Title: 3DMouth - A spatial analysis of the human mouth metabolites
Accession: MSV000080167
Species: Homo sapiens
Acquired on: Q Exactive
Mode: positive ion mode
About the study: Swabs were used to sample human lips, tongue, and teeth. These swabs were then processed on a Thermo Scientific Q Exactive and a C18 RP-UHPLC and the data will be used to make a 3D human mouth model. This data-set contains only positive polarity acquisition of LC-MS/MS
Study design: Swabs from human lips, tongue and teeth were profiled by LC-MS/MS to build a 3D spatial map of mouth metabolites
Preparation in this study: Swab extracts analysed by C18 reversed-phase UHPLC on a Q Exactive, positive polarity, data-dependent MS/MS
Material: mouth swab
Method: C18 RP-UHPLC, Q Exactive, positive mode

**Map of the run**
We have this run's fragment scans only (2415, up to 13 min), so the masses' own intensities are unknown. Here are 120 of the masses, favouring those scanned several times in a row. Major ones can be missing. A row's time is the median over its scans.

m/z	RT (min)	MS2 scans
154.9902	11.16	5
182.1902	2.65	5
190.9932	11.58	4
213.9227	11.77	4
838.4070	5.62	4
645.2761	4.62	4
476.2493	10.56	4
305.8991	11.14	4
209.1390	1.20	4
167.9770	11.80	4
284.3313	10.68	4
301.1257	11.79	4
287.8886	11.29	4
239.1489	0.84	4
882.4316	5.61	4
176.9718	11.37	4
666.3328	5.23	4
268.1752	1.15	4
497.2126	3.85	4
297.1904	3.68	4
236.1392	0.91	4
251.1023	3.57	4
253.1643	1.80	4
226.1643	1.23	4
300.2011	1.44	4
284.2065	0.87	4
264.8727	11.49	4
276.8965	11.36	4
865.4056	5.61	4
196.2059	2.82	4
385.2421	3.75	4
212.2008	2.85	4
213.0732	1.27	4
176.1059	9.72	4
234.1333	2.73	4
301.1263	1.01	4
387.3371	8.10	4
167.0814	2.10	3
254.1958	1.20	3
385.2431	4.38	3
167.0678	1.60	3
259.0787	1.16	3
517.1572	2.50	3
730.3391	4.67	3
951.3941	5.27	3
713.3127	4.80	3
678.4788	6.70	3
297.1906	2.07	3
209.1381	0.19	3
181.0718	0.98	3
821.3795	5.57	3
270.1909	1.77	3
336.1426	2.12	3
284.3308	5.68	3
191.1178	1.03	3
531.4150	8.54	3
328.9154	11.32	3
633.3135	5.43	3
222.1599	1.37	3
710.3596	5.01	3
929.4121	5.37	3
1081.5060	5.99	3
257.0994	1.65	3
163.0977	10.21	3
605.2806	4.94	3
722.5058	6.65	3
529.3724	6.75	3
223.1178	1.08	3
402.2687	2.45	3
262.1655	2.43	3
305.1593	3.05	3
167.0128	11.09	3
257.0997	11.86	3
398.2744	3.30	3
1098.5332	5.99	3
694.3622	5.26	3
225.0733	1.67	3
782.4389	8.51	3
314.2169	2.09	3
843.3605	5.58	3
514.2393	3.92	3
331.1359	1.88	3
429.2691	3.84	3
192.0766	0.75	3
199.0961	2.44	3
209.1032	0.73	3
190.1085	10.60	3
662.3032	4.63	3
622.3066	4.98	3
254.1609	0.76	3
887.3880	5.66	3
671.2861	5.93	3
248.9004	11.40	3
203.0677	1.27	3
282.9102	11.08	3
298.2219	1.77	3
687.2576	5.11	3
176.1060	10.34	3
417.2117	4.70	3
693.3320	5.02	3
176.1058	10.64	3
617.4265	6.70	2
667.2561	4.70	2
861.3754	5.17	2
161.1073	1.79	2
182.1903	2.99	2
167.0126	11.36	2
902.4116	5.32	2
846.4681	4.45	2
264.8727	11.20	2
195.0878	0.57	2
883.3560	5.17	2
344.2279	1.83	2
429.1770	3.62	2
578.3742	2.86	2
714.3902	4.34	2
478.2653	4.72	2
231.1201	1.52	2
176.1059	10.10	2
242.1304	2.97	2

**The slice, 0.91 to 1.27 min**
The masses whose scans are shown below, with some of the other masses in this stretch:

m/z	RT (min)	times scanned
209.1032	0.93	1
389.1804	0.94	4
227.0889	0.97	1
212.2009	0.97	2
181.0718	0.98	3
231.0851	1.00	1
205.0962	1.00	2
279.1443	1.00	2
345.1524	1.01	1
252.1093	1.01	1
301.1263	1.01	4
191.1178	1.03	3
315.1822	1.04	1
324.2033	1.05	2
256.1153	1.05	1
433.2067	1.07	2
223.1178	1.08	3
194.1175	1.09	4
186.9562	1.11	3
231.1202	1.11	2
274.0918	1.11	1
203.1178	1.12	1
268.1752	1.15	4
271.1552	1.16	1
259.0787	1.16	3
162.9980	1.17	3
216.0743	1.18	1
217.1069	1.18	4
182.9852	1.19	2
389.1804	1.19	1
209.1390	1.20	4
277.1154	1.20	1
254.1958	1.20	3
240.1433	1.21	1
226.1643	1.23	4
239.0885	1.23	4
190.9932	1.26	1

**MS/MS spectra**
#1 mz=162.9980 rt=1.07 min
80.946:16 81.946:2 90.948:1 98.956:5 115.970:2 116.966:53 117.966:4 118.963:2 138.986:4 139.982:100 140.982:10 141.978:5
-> Reads as inorganic or metal-containing ion. Estimated probability 0.80.

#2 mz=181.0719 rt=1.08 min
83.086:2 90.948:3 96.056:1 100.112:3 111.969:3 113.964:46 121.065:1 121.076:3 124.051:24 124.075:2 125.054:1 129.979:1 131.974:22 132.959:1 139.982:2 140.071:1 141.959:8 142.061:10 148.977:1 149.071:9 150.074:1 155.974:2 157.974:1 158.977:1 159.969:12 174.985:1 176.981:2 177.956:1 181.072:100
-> Composition C7H9N4O2+; not identified further.

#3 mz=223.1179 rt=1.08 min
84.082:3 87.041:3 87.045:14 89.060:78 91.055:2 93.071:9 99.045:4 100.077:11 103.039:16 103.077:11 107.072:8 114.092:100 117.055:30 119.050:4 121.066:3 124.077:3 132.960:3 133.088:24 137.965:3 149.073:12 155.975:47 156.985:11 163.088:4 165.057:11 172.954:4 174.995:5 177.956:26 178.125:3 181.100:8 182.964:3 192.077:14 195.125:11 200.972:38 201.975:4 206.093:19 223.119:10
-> Composition C9H19O6+; not identified further. Some main peaks are unassigned, so the spectrum may be mixed.

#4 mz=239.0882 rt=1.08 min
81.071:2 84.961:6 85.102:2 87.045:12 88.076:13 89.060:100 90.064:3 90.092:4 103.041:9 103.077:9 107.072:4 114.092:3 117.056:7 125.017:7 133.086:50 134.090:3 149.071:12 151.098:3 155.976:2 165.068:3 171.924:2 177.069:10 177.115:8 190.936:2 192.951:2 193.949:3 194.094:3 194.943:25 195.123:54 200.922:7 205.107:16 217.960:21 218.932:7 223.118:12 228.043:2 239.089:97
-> Ion formula probably C10H16NaO5+. This ion alone may not settle the call. Estimated probability 0.62.
Fragment ions: 87.045 C4H7O2+; 89.060 C4H9O2+; 103.041 C4H7O3+; 103.077 C5H11O2+; 117.056 C5H9O3+; 239.089 C10H16NaO5+ precursor

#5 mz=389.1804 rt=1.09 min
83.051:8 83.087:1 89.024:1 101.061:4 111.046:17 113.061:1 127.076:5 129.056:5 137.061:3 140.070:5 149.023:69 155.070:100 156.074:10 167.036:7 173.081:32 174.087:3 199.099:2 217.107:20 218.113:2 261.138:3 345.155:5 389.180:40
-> Tentatively 1,4,7,14,17-pentaoxacyclotricosane-8,13,18,23-tetrone, O=C1CCCCC(=O)OCCOC(=O)CCCCC(=O)OCCOCCO1 (C18H28O9, [M+H]+). Estimated probability 0.65.
Fragment ions: 83.051 C5H7O+; 111.046 C6H7O2+; 127.076 C7H11O2+; 129.056 C6H9O3+; 149.023 C8H5O3+; 173.081 C8H13O4+; 217.107 C10H17O5+; 345.155 C16H25O8+; 389.180 C18H29O9+ precursor
Possible structures for C18H28O9 [M+H]+ (probability): 1,4,7,14,17-pentaoxacyclotricosane-8,13,18,23-tetrone, O=C1CCCCC(=O)OCCOC(=O)CCCCC(=O)OCCOCCO1 65%; other 35%

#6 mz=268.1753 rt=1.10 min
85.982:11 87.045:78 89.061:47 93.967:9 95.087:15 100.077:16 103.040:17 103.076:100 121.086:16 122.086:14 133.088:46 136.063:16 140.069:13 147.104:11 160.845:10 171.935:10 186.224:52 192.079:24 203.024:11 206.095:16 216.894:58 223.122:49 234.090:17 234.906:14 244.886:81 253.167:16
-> C11H26NO6+; most likely C11H22O6 as [M+NH4]+. No structure assigned. Some main peaks are unassigned, so the spectrum may be mixed.

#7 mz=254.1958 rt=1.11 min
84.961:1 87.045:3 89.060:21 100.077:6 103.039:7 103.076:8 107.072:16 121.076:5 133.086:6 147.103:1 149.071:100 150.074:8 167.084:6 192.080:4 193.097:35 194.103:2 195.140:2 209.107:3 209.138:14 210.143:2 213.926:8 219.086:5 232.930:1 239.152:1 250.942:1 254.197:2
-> Ion formula probably C11H28NO5+. A better scan would help confirm this. Some main peaks are unassigned, so the spectrum may be mixed.

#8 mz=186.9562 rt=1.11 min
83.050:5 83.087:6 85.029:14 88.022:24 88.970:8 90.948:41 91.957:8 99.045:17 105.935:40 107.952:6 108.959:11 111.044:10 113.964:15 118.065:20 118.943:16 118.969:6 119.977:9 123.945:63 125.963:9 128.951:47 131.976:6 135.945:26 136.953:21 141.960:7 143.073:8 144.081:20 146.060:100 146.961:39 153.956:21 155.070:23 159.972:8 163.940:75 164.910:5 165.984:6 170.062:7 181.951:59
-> Reads as inorganic or metal-containing ion. Estimated probability 0.80.

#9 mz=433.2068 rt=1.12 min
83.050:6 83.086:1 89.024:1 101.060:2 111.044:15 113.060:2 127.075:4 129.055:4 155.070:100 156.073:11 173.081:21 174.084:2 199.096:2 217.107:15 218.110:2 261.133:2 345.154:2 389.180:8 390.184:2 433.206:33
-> Tentatively 1,4,7,14,17,20-hexaoxacyclohexacosane-8,13,21,26-tetrone, O=C1CCCCC(=O)OCCOCCOC(=O)CCCCC(=O)OCCOCCO1 (C20H32O10, [M+H]+). Estimated probability 0.67.
Fragment ions: 83.050 C5H7O+; 111.044 C6H7O2+; 127.075 C7H11O2+; 129.055 C6H9O3+; 173.081 C8H13O4+; 217.107 C10H17O5+; 389.180 C18H29O9+; 433.206 C20H33O10+ precursor
Possible structures for C20H32O10 [M+H]+ (probability): 1,4,7,14,17,20-hexaoxacyclohexacosane-8,13,21,26-tetrone, O=C1CCCCC(=O)OCCOCCOC(=O)CCCCC(=O)OCCOCCO1 67%; other 33%

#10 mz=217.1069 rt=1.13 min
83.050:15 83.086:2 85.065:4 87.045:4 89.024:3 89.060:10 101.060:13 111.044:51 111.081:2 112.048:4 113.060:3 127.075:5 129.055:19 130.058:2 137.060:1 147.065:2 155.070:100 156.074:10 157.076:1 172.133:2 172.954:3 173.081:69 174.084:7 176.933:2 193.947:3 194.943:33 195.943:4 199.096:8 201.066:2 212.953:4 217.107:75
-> [M+H]+ of C10H16O5; a weak lead is Lactone G (AA-DEG), O=C1CCCCC(=O)OCCOCCO1 or something close to it. Estimated probability 0.59.
Fragment ions: 83.050 C5H7O+; 85.065 C5H9O+; 87.045 C4H7O2+; 89.060 C4H9O2+; 101.060 C5H9O2+; 111.044 C6H7O2+; 127.075 C7H11O2+; 129.055 C6H9O3+; 173.081 C8H13O4+; 199.096 C10H15O4+; 217.107 C10H17O5+ precursor
Possible structures for C10H16O5 [M+H]+ (probability): Lactone G (AA-DEG), O=C1CCCCC(=O)OCCOCCO1 45%; other 55%

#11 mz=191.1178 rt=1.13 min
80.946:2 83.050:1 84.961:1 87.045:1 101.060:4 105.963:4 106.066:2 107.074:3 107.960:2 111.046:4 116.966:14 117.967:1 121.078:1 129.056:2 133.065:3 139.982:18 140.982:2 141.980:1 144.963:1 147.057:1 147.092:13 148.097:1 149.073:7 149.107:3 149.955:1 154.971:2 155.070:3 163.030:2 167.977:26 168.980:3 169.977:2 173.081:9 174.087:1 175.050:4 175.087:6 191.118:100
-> Ion formula probably C11H15N2O+. A better scan would help confirm this.

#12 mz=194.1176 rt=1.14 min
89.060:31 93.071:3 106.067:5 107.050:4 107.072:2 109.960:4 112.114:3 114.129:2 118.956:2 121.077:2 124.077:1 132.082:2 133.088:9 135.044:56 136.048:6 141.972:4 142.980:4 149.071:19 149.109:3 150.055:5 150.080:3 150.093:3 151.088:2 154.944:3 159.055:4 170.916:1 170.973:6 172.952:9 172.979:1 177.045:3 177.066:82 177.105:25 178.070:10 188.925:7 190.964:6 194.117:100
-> Composition C11H16NO2+; not identified further.

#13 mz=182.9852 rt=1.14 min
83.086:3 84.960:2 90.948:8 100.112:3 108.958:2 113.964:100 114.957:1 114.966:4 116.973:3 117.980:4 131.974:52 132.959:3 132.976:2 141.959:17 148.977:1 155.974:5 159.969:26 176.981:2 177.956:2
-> Reads as inorganic or metal-containing ion. Estimated probability 0.80.

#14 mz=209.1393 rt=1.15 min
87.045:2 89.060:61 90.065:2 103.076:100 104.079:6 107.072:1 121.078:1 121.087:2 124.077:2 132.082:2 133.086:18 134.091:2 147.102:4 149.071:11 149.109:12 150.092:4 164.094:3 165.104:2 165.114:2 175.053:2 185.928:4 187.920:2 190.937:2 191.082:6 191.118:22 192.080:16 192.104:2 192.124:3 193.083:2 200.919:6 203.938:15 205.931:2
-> Likely COCCOCCOCCOCCO (C9H20O5, [M+H]+). Estimated probability 0.74.
Fragment ions: 89.060 C4H9O2+; 103.076 C5H11O2+ (*CCOCCOC); 147.102 C7H15O3+ (*CCOCCOCCOC)
Possible structures for C9H20O5 [M+H]+ (probability): COCCOCCOCCOCCO 74%; other 26%

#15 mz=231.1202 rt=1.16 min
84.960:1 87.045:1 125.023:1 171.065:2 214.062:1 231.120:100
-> Ion formula probably C9H20NaO5+. A better scan would help confirm this. Estimated probability 0.76.
Fragment ions: 87.045 C4H7O2+; 171.065 C6H12NaO4+; 231.120 C9H20NaO5+ precursor
Possible structures for C9H20O5 [M+Na]+ (probability): COCCOCCOCCOCCO 23%; other 77%

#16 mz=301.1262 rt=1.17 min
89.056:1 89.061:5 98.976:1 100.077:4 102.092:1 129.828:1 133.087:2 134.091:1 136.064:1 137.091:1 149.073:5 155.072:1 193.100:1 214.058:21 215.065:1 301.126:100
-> Ion formula probably C13H18N4NaO3+. This ion alone may not settle the call. Estimated probability 0.77.
Fragment ions: 100.077 C5H10NO+; 102.092 C5H12NO+; 137.091 C4H13N2O3+; 149.073 C8H9N2O+; 193.100 C10H13N2O2+; 214.058 C9H9N3NaO2+; 301.126 C13H18N4NaO3+ precursor

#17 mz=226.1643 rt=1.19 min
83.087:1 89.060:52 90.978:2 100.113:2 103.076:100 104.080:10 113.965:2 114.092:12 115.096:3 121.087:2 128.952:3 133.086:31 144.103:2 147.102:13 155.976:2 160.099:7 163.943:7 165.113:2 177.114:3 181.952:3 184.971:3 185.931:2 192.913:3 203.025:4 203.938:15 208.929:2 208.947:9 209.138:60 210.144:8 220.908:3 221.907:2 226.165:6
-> Elutes with scan 14, and together they fit one molecule, C9H20O5, as [M+H]+ there and [M+NH4]+ here. Likely COCCOCCOCCOCCO (C9H20O5, [M+NH4]+). Estimated probability 0.81. Likely class: Organooxygen compounds.
Fragment ions: 89.060 C4H9O2+; 103.076 C5H11O2+ (*CCOCCOC); 147.102 C7H15O3+ (*CCOCCOCCOC); 160.099 C7H14NO3+; 209.138 C9H21O5+; 226.165 C9H24NO5+ precursor
Possible structures for C9H20O5 [M+NH4]+ (probability): COCCOCCOCCOCCO 81%; other 19%

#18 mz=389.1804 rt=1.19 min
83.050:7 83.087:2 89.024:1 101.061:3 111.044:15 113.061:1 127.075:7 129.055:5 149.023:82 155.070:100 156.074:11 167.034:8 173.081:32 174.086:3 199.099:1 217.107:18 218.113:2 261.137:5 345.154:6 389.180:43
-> Tentatively 1,4,7,14,17-pentaoxacyclotricosane-8,13,18,23-tetrone, O=C1CCCCC(=O)OCCOC(=O)CCCCC(=O)OCCOCCO1 (C18H28O9, [M+H]+). Estimated probability 0.65.
Fragment ions: 83.050 C5H7O+; 111.044 C6H7O2+; 127.075 C7H11O2+; 129.055 C6H9O3+; 149.023 C8H5O3+; 167.034 C8H7O4+; 173.081 C8H13O4+; 217.107 C10H17O5+; 261.137 C12H21O6+; 345.154 C16H25O8+; 389.180 C18H29O9+ precursor
Possible structures for C18H28O9 [M+H]+ (probability): 1,4,7,14,17-pentaoxacyclotricosane-8,13,18,23-tetrone, O=C1CCCCC(=O)OCCOC(=O)CCCCC(=O)OCCOCCO1 65%; other 35%

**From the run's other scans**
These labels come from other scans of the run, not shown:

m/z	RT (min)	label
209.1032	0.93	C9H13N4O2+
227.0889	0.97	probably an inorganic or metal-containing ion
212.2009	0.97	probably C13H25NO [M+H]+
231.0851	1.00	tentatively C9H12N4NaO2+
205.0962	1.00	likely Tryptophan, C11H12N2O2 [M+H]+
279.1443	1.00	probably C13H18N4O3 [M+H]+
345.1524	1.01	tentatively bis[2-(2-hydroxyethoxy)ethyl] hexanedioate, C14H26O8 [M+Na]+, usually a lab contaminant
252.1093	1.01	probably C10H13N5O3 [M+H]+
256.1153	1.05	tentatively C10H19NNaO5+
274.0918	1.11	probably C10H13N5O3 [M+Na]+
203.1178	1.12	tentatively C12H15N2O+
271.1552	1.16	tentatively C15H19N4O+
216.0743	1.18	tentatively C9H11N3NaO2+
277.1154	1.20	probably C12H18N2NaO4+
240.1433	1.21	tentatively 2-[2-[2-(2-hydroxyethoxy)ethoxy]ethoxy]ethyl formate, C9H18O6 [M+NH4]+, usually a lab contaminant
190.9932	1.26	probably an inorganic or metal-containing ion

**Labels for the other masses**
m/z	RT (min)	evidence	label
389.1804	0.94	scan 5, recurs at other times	tentatively 1,4,7,14,17-pentaoxacyclotricosane-8,13,18,23-tetrone, C18H28O9 [M+H]+, usually a lab contaminant (perhaps background, or a peak's tail)
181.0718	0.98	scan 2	probably C7H9N4O2+
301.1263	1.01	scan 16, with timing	probably [M+Na]+ of the molecule that gives 279.1443 (C13H18N4O3)
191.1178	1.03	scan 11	tentatively C11H15N2O+
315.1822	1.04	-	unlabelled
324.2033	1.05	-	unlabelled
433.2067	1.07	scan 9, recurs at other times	tentatively 1,4,7,14,17,20-hexaoxacyclohexacosane-8,13,21,26-tetrone, C20H32O10 [M+H]+, usually a lab contaminant (perhaps background, or a peak's tail)
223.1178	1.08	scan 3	probably C9H19O6+ (the spectrum may be mixed)
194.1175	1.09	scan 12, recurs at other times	probably C11H16NO2+ (perhaps background, or a peak's tail)
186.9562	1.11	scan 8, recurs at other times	probably an inorganic or metal-containing ion (perhaps background, or a peak's tail)
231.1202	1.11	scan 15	tentatively C9H20NaO5+
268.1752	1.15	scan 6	probably C11H22O6 [M+NH4]+ (the spectrum may be mixed)
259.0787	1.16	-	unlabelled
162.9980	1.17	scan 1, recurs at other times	probably an inorganic or metal-containing ion (perhaps background, or a peak's tail)
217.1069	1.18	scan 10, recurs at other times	tentatively Lactone G (AA-DEG) or an isomer, C10H16O5 [M+H]+, usually a lab contaminant (perhaps background, or a peak's tail)
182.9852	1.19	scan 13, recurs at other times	probably an inorganic or metal-containing ion (perhaps background, or a peak's tail)
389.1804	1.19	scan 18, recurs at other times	tentatively 1,4,7,14,17-pentaoxacyclotricosane-8,13,18,23-tetrone, C18H28O9 [M+H]+, usually a lab contaminant (perhaps background, or a peak's tail)
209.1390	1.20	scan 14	likely COCCOCCOCCOCCO, C9H20O5 [M+H]+, usually a lab contaminant
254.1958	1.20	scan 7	tentatively C11H28NO5+ (the spectrum may be mixed)
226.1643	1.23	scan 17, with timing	probably [M+NH4]+ of the molecule that gives 209.1390 (likely COCCOCCOCCOCCO), usually a lab contaminant
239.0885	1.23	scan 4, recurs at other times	tentatively C10H16NaO5+ (perhaps background, or a peak's tail)

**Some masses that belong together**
- At 1.00 min, 2 masses probably come from one molecule, C13H18N4O3: 279.1443 [M+H]+ and 301.1263 [M+Na]+.
- At 1.20 min, 2 masses probably come from one molecule, likely COCCOCCOCCOCCO (C9H20O5), usually a lab contaminant: 209.1390 [M+H]+ and 226.1643 [M+NH4]+.